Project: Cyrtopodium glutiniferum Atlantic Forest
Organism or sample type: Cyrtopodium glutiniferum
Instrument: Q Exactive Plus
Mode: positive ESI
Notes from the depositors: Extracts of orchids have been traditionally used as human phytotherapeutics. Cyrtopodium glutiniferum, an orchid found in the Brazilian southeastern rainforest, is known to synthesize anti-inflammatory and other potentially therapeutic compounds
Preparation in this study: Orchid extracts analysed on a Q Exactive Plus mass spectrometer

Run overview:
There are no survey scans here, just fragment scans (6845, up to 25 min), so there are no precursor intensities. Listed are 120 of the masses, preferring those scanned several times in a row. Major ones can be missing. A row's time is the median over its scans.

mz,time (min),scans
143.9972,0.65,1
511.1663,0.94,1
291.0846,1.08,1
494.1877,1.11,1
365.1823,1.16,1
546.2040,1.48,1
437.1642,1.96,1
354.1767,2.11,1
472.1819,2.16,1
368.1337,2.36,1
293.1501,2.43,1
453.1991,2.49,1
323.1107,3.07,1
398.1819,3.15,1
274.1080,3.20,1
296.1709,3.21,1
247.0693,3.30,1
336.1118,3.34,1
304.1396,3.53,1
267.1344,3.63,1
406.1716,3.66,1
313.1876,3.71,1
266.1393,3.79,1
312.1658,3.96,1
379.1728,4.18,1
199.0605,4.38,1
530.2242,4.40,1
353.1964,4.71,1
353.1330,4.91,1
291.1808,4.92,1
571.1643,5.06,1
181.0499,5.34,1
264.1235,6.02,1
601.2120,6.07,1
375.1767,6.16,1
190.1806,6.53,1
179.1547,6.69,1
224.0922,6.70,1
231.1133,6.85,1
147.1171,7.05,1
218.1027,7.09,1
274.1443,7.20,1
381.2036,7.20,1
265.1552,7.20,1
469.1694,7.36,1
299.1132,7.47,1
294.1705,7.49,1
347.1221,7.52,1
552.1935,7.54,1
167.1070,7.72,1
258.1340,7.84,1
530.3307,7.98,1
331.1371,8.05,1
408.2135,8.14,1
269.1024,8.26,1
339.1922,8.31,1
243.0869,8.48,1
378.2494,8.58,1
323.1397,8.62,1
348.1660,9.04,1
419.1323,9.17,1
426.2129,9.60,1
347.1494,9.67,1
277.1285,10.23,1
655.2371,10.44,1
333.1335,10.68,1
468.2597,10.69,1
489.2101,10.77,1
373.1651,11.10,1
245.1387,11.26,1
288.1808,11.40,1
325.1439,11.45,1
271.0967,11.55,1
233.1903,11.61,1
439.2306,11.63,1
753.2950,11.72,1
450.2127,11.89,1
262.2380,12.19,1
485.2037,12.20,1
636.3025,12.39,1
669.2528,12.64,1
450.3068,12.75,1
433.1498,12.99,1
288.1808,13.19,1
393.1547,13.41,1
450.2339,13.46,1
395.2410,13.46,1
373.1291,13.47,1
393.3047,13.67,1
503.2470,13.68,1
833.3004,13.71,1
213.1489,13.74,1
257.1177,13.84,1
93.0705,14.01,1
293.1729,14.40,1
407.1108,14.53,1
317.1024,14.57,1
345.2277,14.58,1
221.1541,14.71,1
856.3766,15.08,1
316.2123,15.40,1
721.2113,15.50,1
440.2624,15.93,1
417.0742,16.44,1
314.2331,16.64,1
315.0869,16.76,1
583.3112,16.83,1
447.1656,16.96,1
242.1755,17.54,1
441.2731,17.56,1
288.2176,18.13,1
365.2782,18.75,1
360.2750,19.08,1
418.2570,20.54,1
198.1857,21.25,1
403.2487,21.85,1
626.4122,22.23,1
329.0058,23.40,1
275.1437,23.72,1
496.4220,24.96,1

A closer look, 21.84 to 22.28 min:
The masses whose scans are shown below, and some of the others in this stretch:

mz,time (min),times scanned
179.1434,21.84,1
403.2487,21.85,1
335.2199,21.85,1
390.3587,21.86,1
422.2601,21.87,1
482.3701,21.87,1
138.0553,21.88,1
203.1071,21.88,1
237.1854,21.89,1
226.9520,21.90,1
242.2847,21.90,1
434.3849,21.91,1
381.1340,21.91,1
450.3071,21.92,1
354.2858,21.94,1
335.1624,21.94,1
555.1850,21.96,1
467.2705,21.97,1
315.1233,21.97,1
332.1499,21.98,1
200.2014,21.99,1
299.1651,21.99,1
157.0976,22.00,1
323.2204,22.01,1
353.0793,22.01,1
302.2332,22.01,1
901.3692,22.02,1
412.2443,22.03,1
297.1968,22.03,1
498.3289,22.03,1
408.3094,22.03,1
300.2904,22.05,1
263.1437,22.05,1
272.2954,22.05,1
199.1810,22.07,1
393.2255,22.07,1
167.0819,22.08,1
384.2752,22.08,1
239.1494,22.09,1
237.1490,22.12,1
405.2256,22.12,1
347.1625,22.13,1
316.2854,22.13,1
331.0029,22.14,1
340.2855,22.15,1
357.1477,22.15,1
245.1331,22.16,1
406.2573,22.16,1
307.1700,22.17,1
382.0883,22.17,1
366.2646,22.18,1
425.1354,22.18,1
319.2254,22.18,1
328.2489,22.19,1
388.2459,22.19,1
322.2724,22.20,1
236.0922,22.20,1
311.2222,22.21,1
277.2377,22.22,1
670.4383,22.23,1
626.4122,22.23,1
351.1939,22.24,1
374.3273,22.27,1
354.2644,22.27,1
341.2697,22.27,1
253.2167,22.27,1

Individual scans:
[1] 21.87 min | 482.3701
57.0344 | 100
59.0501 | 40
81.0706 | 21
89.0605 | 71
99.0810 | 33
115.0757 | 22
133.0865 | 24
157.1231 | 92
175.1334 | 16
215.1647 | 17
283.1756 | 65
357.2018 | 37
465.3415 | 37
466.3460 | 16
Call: Ion C24H52NO8+, likely [M+NH4]+ of C24H48O8; structure open. Estimated probability 0.88.
Peaks:
  215.1647: C12H23O3+
  175.1334: C9H19O3+
  157.1231: C9H17O2+
  133.0865: C6H13O3+
  115.0757: C6H11O2+
  99.0810: C6H11O+
  89.0605: C4H9O2+
  81.0706: C6H9+
  59.0501: C3H7O+
  57.0344: C3H5O+

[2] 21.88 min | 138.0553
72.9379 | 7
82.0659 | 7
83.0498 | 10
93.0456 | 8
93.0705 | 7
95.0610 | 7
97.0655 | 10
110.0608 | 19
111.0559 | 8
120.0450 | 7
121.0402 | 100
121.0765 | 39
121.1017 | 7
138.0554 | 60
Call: Ion formula probably C7H8NO2+. Some main peaks are unassigned, so the spectrum may be mixed.

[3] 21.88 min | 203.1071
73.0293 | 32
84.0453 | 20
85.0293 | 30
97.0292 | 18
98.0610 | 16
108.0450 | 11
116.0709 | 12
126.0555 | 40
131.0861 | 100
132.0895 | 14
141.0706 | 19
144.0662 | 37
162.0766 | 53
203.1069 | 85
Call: Ion formula probably C13H15O2+. The call may need more than this one scan.

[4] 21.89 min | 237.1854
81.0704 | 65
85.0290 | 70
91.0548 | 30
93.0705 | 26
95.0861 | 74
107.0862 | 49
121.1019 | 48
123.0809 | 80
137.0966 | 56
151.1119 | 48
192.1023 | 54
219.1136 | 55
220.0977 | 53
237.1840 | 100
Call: Ion C15H25O2+, likely [M+H]+ of C15H24O2; structure open. Estimated probability 0.84.
Peaks:
  237.1840: C15H25O2+ precursor
  151.1119: C10H15O+
  137.0966: C9H13O+
  123.0809: C8H11O+
  121.1019: C9H13+
  107.0862: C8H11+
  95.0861: C7H11+
  93.0705: C7H9+
  91.0548: C7H7+
  85.0290: C4H5O2+
  81.0704: C6H9+

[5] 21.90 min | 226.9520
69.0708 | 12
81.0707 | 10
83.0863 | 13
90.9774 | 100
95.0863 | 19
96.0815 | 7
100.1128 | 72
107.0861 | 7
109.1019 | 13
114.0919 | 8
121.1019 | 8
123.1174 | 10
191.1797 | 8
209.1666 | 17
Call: Likely salt cluster ion. Estimated probability 0.97.

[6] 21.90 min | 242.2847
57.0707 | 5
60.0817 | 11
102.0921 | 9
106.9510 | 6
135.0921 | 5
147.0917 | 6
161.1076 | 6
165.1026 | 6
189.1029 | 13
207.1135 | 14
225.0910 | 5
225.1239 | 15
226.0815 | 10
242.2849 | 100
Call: Ion formula probably C16H36N+.

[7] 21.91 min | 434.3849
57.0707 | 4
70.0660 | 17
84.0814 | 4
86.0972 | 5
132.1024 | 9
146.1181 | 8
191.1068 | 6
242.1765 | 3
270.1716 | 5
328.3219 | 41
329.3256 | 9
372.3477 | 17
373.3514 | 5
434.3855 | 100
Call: Ion C24H52NO5+, likely [M+H]+ of C24H51NO5; structure open. Estimated probability 0.89.
Candidates for C24H51NO5 [M+H]+, with the chance of each:
  CCCCCCCCCCCCCCN(CCOCCO)CCOCCOCCO (in silico), p=0.22
  none of these, p=0.78
Peaks:
  434.3855: C24H52NO5+ precursor
  328.3219: C20H42NO2+
  146.1181: C7H16NO2+
  132.1024: C6H14NO2+
  86.0972: C5H12N+
  84.0814: C5H10N+
  70.0660: C4H8N+
  57.0707: C4H9+

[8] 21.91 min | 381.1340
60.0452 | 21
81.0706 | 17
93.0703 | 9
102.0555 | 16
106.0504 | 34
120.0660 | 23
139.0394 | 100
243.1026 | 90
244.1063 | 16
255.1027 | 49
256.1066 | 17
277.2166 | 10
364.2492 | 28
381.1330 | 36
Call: Fragments with one fitting formula: 139.0394 C7H7O3+, 120.0660 C4H10NO3+, 106.0504 C3H8NO3+, 102.0555 C4H8NO2+, 93.0703 C7H9+, 81.0706 C6H9+, 60.0452 C2H6NO+.

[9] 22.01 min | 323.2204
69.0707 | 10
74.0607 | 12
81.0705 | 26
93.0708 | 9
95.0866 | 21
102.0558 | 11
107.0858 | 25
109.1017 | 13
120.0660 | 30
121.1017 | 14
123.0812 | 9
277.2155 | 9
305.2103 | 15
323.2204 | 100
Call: Neutral losses: H2O to 305.2103, CH2O2 to 277.2155. Fragments with one fitting formula: 123.0812 C8H11O+, 121.1017 C9H13+, 120.0660 C4H10NO3+, 109.1017 C8H13+, 107.0858 C8H11+, 102.0558 C4H8NO2+, 93.0708 C7H9+, 81.0705 C6H9+, 74.0607 C3H8NO+, 69.0707 C5H9+.

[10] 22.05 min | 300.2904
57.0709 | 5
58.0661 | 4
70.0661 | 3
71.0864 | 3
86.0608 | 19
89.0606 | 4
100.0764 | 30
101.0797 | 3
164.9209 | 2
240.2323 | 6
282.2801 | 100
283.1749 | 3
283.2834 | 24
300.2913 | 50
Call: A weak lead: SPB 18:1;O2, C18H37NO2, [M+H]+. Estimated probability 0.56.
Peaks:
  300.2913: C18H38NO2+ precursor
  282.2801: C18H36NO+
  100.0764: C5H10NO+
  86.0608: C4H8NO+
  58.0661: C3H8N+
  57.0709: C4H9+

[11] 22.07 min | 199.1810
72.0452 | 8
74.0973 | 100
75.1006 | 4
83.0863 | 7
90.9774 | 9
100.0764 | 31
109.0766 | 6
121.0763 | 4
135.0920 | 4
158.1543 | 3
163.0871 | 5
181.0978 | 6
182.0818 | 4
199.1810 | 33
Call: Ion C11H23N2O+, likely [M+H]+ of C11H22N2O; structure open. Estimated probability 0.97. Likely class: Organic carbonic acids and derivatives.
Candidates for C11H22N2O [M+H]+, with the chance of each:
  3-cyclohexyl-1,1-diethylurea, CCN(CC)C(=O)NC1CCCCC1, p=0.17
  3-(cyclopentylmethyl)-1,1-diethylurea, CCN(CC)C(=O)NCC1CCCC1, p=0.05
  none of these, p=0.78
Peaks:
  199.1810: C11H23N2O+ precursor
  109.0766: C6H9N2+
  100.0764: C5H10NO+
  83.0863: C6H11+
  74.0973: C4H12N+
  72.0452: C3H6NO+

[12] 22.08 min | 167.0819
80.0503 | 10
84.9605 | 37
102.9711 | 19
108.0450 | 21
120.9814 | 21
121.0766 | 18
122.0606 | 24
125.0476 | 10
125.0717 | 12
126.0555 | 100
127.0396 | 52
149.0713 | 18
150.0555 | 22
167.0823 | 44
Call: Composition C8H11N2O2+; not identified further. Estimated probability 1.00.
Peaks:
  167.0823: C8H11N2O2+ precursor
  150.0555: C8H8NO2+
  149.0713: C8H9N2O+
  126.0555: C6H8NO2+
  125.0717: C6H9N2O+
  125.0476: C6H7NO2+•
  122.0606: C7H8NO+
  121.0766: C7H9N2+
  108.0450: C6H6NO+
  80.0503: C5H6N+

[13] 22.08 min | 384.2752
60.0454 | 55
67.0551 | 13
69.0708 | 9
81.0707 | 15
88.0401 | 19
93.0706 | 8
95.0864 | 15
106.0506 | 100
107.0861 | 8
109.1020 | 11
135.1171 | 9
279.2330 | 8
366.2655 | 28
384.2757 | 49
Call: Ion C21H38NO5+, likely [M+H]+ of C21H37NO5; structure open. Estimated probability 0.93. Likely class: Carboxylic acids and derivatives.
Peaks:
  384.2757: C21H38NO5+ precursor
  366.2655: C21H36NO4+
  279.2330: C18H31O2+
  135.1171: C10H15+
  109.1020: C8H13+
  107.0861: C8H11+
  106.0506: C3H8NO3+
  95.0864: C7H11+
  93.0706: C7H9+
  88.0401: C3H6NO2+
  81.0707: C6H9+
  69.0708: C5H9+
  67.0551: C5H7+
  60.0454: C2H6NO+

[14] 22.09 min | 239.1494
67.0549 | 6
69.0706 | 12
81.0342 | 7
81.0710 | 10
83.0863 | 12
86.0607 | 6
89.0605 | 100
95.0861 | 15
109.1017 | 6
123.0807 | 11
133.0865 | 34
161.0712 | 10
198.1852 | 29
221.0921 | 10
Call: Ion C10H23O6+, likely [M+H]+ of C10H22O6; structure open. Estimated probability 0.84.
Candidates for C10H22O6 [M+H]+, with the chance of each:
  pentaethylene glycol, OCCOCCOCCOCCOCCO, p=0.43
  4-[2-[2-(2-hydroxyethoxy)ethoxy]ethoxy]butane-1,3-diol, OCCOCCOCCOCC(O)CCO, p=0.04
  none of these, p=0.53
Peaks:
  133.0865: C6H13O3+
  123.0807: C8H11O+
  109.1017: C8H13+
  95.0861: C7H11+
  89.0605: C4H9O2+
  83.0863: C6H11+
  81.0710: C6H9+
  81.0342: C5H5O+
  69.0706: C5H9+
  67.0549: C5H7+

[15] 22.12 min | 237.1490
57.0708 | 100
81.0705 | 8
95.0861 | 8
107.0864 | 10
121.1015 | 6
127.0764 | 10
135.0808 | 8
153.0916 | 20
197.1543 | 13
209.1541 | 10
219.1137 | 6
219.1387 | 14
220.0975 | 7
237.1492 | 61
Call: Composition C14H21O3+; not identified further. Estimated probability 0.99.
Peaks:
  237.1492: C14H21O3+ precursor
  219.1387: C14H19O2+
  209.1541: C13H21O2+
  153.0916: C9H13O2+
  135.0808: C9H11O+
  127.0764: C7H11O2+
  121.1015: C9H13+
  107.0864: C8H11+
  95.0861: C7H11+
  81.0705: C6H9+
  57.0708: C4H9+

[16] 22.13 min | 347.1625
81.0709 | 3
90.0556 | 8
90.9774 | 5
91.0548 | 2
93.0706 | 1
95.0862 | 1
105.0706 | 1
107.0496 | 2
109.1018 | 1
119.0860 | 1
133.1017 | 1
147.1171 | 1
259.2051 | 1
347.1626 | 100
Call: Fragments with one fitting formula: 147.1171 C11H15+, 133.1017 C10H13+, 119.0860 C9H11+, 109.1018 C8H13+, 107.0496 C7H7O+, 105.0706 C8H9+, 95.0862 C7H11+, 93.0706 C7H9+, 91.0548 C7H7+, 90.0556 C3H8NO2+.

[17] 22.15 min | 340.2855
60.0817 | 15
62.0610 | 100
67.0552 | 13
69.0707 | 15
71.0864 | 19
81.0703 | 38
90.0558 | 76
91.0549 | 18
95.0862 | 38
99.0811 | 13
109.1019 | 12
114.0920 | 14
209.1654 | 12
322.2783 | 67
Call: Ion C20H38NO3+, likely [M+H]+ of C20H37NO3; structure open. Estimated probability 0.81. Likely class: Organonitrogen compounds.
Peaks:
  114.0920: C6H12NO+
  109.1019: C8H13+
  99.0811: C6H11O+
  95.0862: C7H11+
  91.0549: C7H7+
  90.0558: C3H8NO2+
  81.0703: C6H9+
  71.0864: C5H11+
  69.0707: C5H9+
  67.0552: C5H7+
  62.0610: C2H8NO+
  60.0817: C3H10N+

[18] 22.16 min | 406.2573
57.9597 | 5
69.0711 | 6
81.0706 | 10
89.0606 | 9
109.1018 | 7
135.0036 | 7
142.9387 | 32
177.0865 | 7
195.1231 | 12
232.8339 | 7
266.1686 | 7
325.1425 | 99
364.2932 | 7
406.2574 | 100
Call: Composition C21H37NNaO5+; not identified further. Another ion of the same compound would help confirm this. Some main peaks are unassigned, so the spectrum may be mixed.

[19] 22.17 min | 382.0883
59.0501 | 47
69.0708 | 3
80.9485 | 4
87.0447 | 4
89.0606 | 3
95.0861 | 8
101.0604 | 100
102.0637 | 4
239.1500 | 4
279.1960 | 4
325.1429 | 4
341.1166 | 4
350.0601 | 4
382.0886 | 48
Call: Fragments with one fitting formula: 101.0604 C5H9O2+, 95.0861 C7H11+.

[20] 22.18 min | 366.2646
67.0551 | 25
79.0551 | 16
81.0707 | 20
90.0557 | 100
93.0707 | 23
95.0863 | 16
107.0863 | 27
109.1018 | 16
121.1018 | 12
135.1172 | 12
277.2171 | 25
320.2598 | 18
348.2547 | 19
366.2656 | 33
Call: Ion C21H36NO4+, likely [M+H]+ of C21H35NO4; structure open. Estimated probability 0.87. Likely class: Carboxylic acids and derivatives.
Peaks:
  366.2656: C21H36NO4+ precursor
  348.2547: C21H34NO3+
  320.2598: C20H34NO2+
  277.2171: C18H29O2+
  135.1172: C10H15+
  121.1018: C9H13+
  109.1018: C8H13+
  107.0863: C8H11+
  95.0863: C7H11+
  93.0707: C7H9+
  90.0557: C3H8NO2+
  81.0707: C6H9+
  79.0551: C6H7+
  67.0551: C5H7+

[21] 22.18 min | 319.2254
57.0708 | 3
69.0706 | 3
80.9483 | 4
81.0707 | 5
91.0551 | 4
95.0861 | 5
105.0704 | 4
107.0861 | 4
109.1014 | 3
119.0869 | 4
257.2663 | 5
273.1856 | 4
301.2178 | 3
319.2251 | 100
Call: Ion formula probably C18H32NaO3+. This scan alone may not settle the call. Estimated probability 0.73.
Peaks:
  319.2251: C18H32NaO3+ precursor
  119.0869: C9H11+
  109.1014: C8H13+
  107.0861: C8H11+
  105.0704: C8H9+
  95.0861: C7H11+
  91.0551: C7H7+
  81.0707: C6H9+
  69.0706: C5H9+
  57.0708: C4H9+

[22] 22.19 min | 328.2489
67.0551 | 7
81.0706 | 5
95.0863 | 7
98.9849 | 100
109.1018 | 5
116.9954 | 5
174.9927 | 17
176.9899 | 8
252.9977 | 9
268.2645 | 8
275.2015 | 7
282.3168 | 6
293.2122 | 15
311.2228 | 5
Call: Ion C18H34NO4+, likely [M+NH4]+ of C18H30O4; structure open. Some main peaks are unassigned, so the spectrum may be mixed.

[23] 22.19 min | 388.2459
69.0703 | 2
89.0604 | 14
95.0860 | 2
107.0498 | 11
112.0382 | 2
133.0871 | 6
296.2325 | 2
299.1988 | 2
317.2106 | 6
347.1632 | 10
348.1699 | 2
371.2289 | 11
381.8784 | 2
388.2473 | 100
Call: Appears at about the same time as scan 20, and together they fit one molecule, C21H35NO4, as [M+H]+ there and [M+Na]+ here. A weak lead: FA 18:3;O amide of alanine, C21H35NO4, [M+Na]+. Another ion of the same compound would help confirm this. Estimated probability 0.61.
Peaks:
  388.2473: C21H35NNaO4+ precursor
  317.2106: C18H30NaO3+
  299.1988: C18H28NaO2+
  112.0382: C3H7NNaO2+
  107.0498: C7H7O+
  95.0860: C7H11+
  69.0703: C5H9+

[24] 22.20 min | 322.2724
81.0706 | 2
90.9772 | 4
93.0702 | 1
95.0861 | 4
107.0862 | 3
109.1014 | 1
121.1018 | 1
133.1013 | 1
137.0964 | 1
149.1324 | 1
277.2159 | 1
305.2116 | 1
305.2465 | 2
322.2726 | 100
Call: A weak lead: SPB 18:1;O2, C18H37NO2, [M+Na]+. Another ion of the same compound would help confirm this. Estimated probability 0.51.
Peaks:
  322.2726: C18H37NNaO2+ precursor
  305.2465: C18H34NaO2+
  277.2159: C16H30NaO2+
  149.1324: C11H17+
  137.0964: C9H13O+
  133.1013: C10H13+
  121.1018: C9H13+
  109.1014: C8H13+
  107.0862: C8H11+
  95.0861: C7H11+
  93.0702: C7H9+
  81.0706: C6H9+

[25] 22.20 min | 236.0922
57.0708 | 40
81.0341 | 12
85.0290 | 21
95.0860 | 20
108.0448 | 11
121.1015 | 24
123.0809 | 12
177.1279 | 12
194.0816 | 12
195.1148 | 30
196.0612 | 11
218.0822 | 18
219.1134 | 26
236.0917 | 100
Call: Composition C12H14NO4+; not identified further. Estimated probability 0.91.
Peaks:
  236.0917: C12H14NO4+ precursor
  218.0822: C12H12NO3+
  196.0612: C9H10NO4+
  194.0816: C10H12NO3+
  123.0809: C8H11O+
  121.1015: C9H13+
  108.0448: C6H6NO+
  95.0860: C7H11+
  85.0290: C4H5O2+
  81.0341: C5H5O+
  57.0708: C4H9+

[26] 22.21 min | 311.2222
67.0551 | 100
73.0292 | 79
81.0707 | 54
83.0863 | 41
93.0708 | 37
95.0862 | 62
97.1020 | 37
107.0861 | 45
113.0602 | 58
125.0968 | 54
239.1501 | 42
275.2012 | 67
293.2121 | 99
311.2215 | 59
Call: Neutral losses: H2O to 293.2121, 2 H2O to 275.2012. Fragments with one fitting formula: 125.0968 C8H13O+, 113.0602 C6H9O2+, 107.0861 C8H11+, 97.1020 C7H13+, 95.0862 C7H11+, 93.0708 C7H9+, 83.0863 C6H11+, 81.0707 C6H9+, 73.0292 C3H5O2+.

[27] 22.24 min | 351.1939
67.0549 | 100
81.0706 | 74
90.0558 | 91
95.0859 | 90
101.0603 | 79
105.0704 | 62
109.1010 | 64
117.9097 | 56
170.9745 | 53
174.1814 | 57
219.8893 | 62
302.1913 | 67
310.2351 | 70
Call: Ion formula probably C21H28NaO3+. Estimated probability 0.63.
Candidates for C21H28O3 [M+Na]+, with the chance of each:
  6-Ketoprogesterone, CC(=O)C1CCC2C3CC(=O)C4=CC(=O)CCC4(C)C3CCC12C, p=0.12
  none of these, p=0.88
Peaks:
  109.1010: C8H13+
  105.0704: C8H9+
  101.0603: C5H9O2+
  95.0859: C7H11+
  81.0706: C6H9+
  67.0549: C5H7+

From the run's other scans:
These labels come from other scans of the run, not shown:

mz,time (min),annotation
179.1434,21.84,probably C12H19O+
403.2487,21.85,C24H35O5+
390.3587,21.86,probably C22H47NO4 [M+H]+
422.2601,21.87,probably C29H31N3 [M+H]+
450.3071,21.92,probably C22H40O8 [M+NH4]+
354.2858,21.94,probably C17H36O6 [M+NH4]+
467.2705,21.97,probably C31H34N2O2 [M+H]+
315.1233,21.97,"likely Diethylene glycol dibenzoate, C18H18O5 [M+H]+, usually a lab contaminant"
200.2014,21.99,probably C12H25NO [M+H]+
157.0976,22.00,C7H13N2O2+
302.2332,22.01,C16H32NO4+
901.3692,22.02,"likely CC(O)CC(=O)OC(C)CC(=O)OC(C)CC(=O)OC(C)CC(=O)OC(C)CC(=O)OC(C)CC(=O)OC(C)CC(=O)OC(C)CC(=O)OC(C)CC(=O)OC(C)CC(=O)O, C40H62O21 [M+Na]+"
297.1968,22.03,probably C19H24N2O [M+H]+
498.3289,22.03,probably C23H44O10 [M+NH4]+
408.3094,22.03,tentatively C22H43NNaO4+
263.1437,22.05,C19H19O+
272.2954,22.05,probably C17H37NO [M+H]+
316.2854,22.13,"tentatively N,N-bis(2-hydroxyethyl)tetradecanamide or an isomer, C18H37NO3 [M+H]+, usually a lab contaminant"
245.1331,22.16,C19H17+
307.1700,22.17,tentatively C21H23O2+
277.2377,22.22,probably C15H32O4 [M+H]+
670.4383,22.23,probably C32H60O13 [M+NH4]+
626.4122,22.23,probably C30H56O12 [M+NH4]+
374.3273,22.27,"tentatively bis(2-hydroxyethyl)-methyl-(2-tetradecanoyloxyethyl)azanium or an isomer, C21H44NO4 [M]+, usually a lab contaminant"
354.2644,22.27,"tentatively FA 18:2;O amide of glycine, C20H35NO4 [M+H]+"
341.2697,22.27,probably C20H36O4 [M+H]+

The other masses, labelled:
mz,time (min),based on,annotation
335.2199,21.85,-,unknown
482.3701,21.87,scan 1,probably C24H48O8 [M+NH4]+
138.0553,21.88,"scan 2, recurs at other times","tentatively C7H8NO2+ (the spectrum may be mixed) (perhaps background, or a peak's tail)"
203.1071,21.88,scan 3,tentatively C13H15O2+
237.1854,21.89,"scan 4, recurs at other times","probably C15H24O2 [M+H]+ (perhaps background, or a peak's tail)"
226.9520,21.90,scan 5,probably a salt cluster ion
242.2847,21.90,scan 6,tentatively C16H36N+
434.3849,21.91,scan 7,probably C24H51NO5 [M+H]+
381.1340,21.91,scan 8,unknown
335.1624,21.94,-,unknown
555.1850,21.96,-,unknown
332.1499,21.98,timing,"probably [M+NH4]+ of the molecule that gives 315.1233 (likely Diethylene glycol dibenzoate), usually a lab contaminant"
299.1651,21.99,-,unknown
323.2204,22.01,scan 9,unknown
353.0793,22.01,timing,"probably [M+K]+ of the molecule that gives 315.1233 (likely Diethylene glycol dibenzoate), usually a lab contaminant"
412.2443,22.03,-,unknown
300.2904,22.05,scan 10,"tentatively SPB 18:1;O2, C18H37NO2 [M+H]+"
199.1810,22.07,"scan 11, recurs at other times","probably C11H22N2O [M+H]+ (perhaps background, or a peak's tail)"
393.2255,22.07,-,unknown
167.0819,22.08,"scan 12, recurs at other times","C8H11N2O2+ (perhaps background, or a peak's tail)"
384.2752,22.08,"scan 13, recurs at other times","probably C21H37NO5 [M+H]+ (perhaps background, or a peak's tail)"
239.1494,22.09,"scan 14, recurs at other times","probably C10H22O6 [M+H]+ (perhaps background, or a peak's tail)"
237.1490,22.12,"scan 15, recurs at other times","C14H21O3+ (perhaps background, or a peak's tail)"
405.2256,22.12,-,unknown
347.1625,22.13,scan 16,unknown
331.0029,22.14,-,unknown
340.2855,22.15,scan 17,probably C20H37NO3 [M+H]+
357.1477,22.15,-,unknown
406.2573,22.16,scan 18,probably C21H37NNaO5+ (the spectrum may be mixed)
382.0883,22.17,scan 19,unknown
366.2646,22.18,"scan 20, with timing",probably [M+H]+ of the molecule that gives 388.2459 (tentatively FA 18:3;O amide of alanine)
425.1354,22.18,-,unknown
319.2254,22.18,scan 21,tentatively C18H32NaO3+
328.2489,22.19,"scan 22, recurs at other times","probably C18H30O4 [M+NH4]+ (the spectrum may be mixed) (perhaps background, or a peak's tail)"
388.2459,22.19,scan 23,"tentatively FA 18:3;O amide of alanine, C21H35NO4 [M+Na]+"
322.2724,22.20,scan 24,"tentatively SPB 18:1;O2, C18H37NO2 [M+Na]+"
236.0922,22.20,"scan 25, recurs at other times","C12H14NO4+ (perhaps background, or a peak's tail)"
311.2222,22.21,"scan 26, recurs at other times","unknown (perhaps background, or a peak's tail)"
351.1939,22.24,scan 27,tentatively C21H28NaO3+
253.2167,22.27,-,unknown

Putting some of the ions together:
- At 21.97 min, 3 masses probably come from one molecule, likely Diethylene glycol dibenzoate (C18H18O5), usually a lab contaminant: 315.1233 [M+H]+, 332.1499 [M+NH4]+ and 353.0793 [M+K]+.
- At 22.19 min, 2 masses probably come from one molecule, tentatively FA 18:3;O amide of alanine (C21H35NO4): 388.2459 [M+Na]+ and 366.2646 [M+H]+.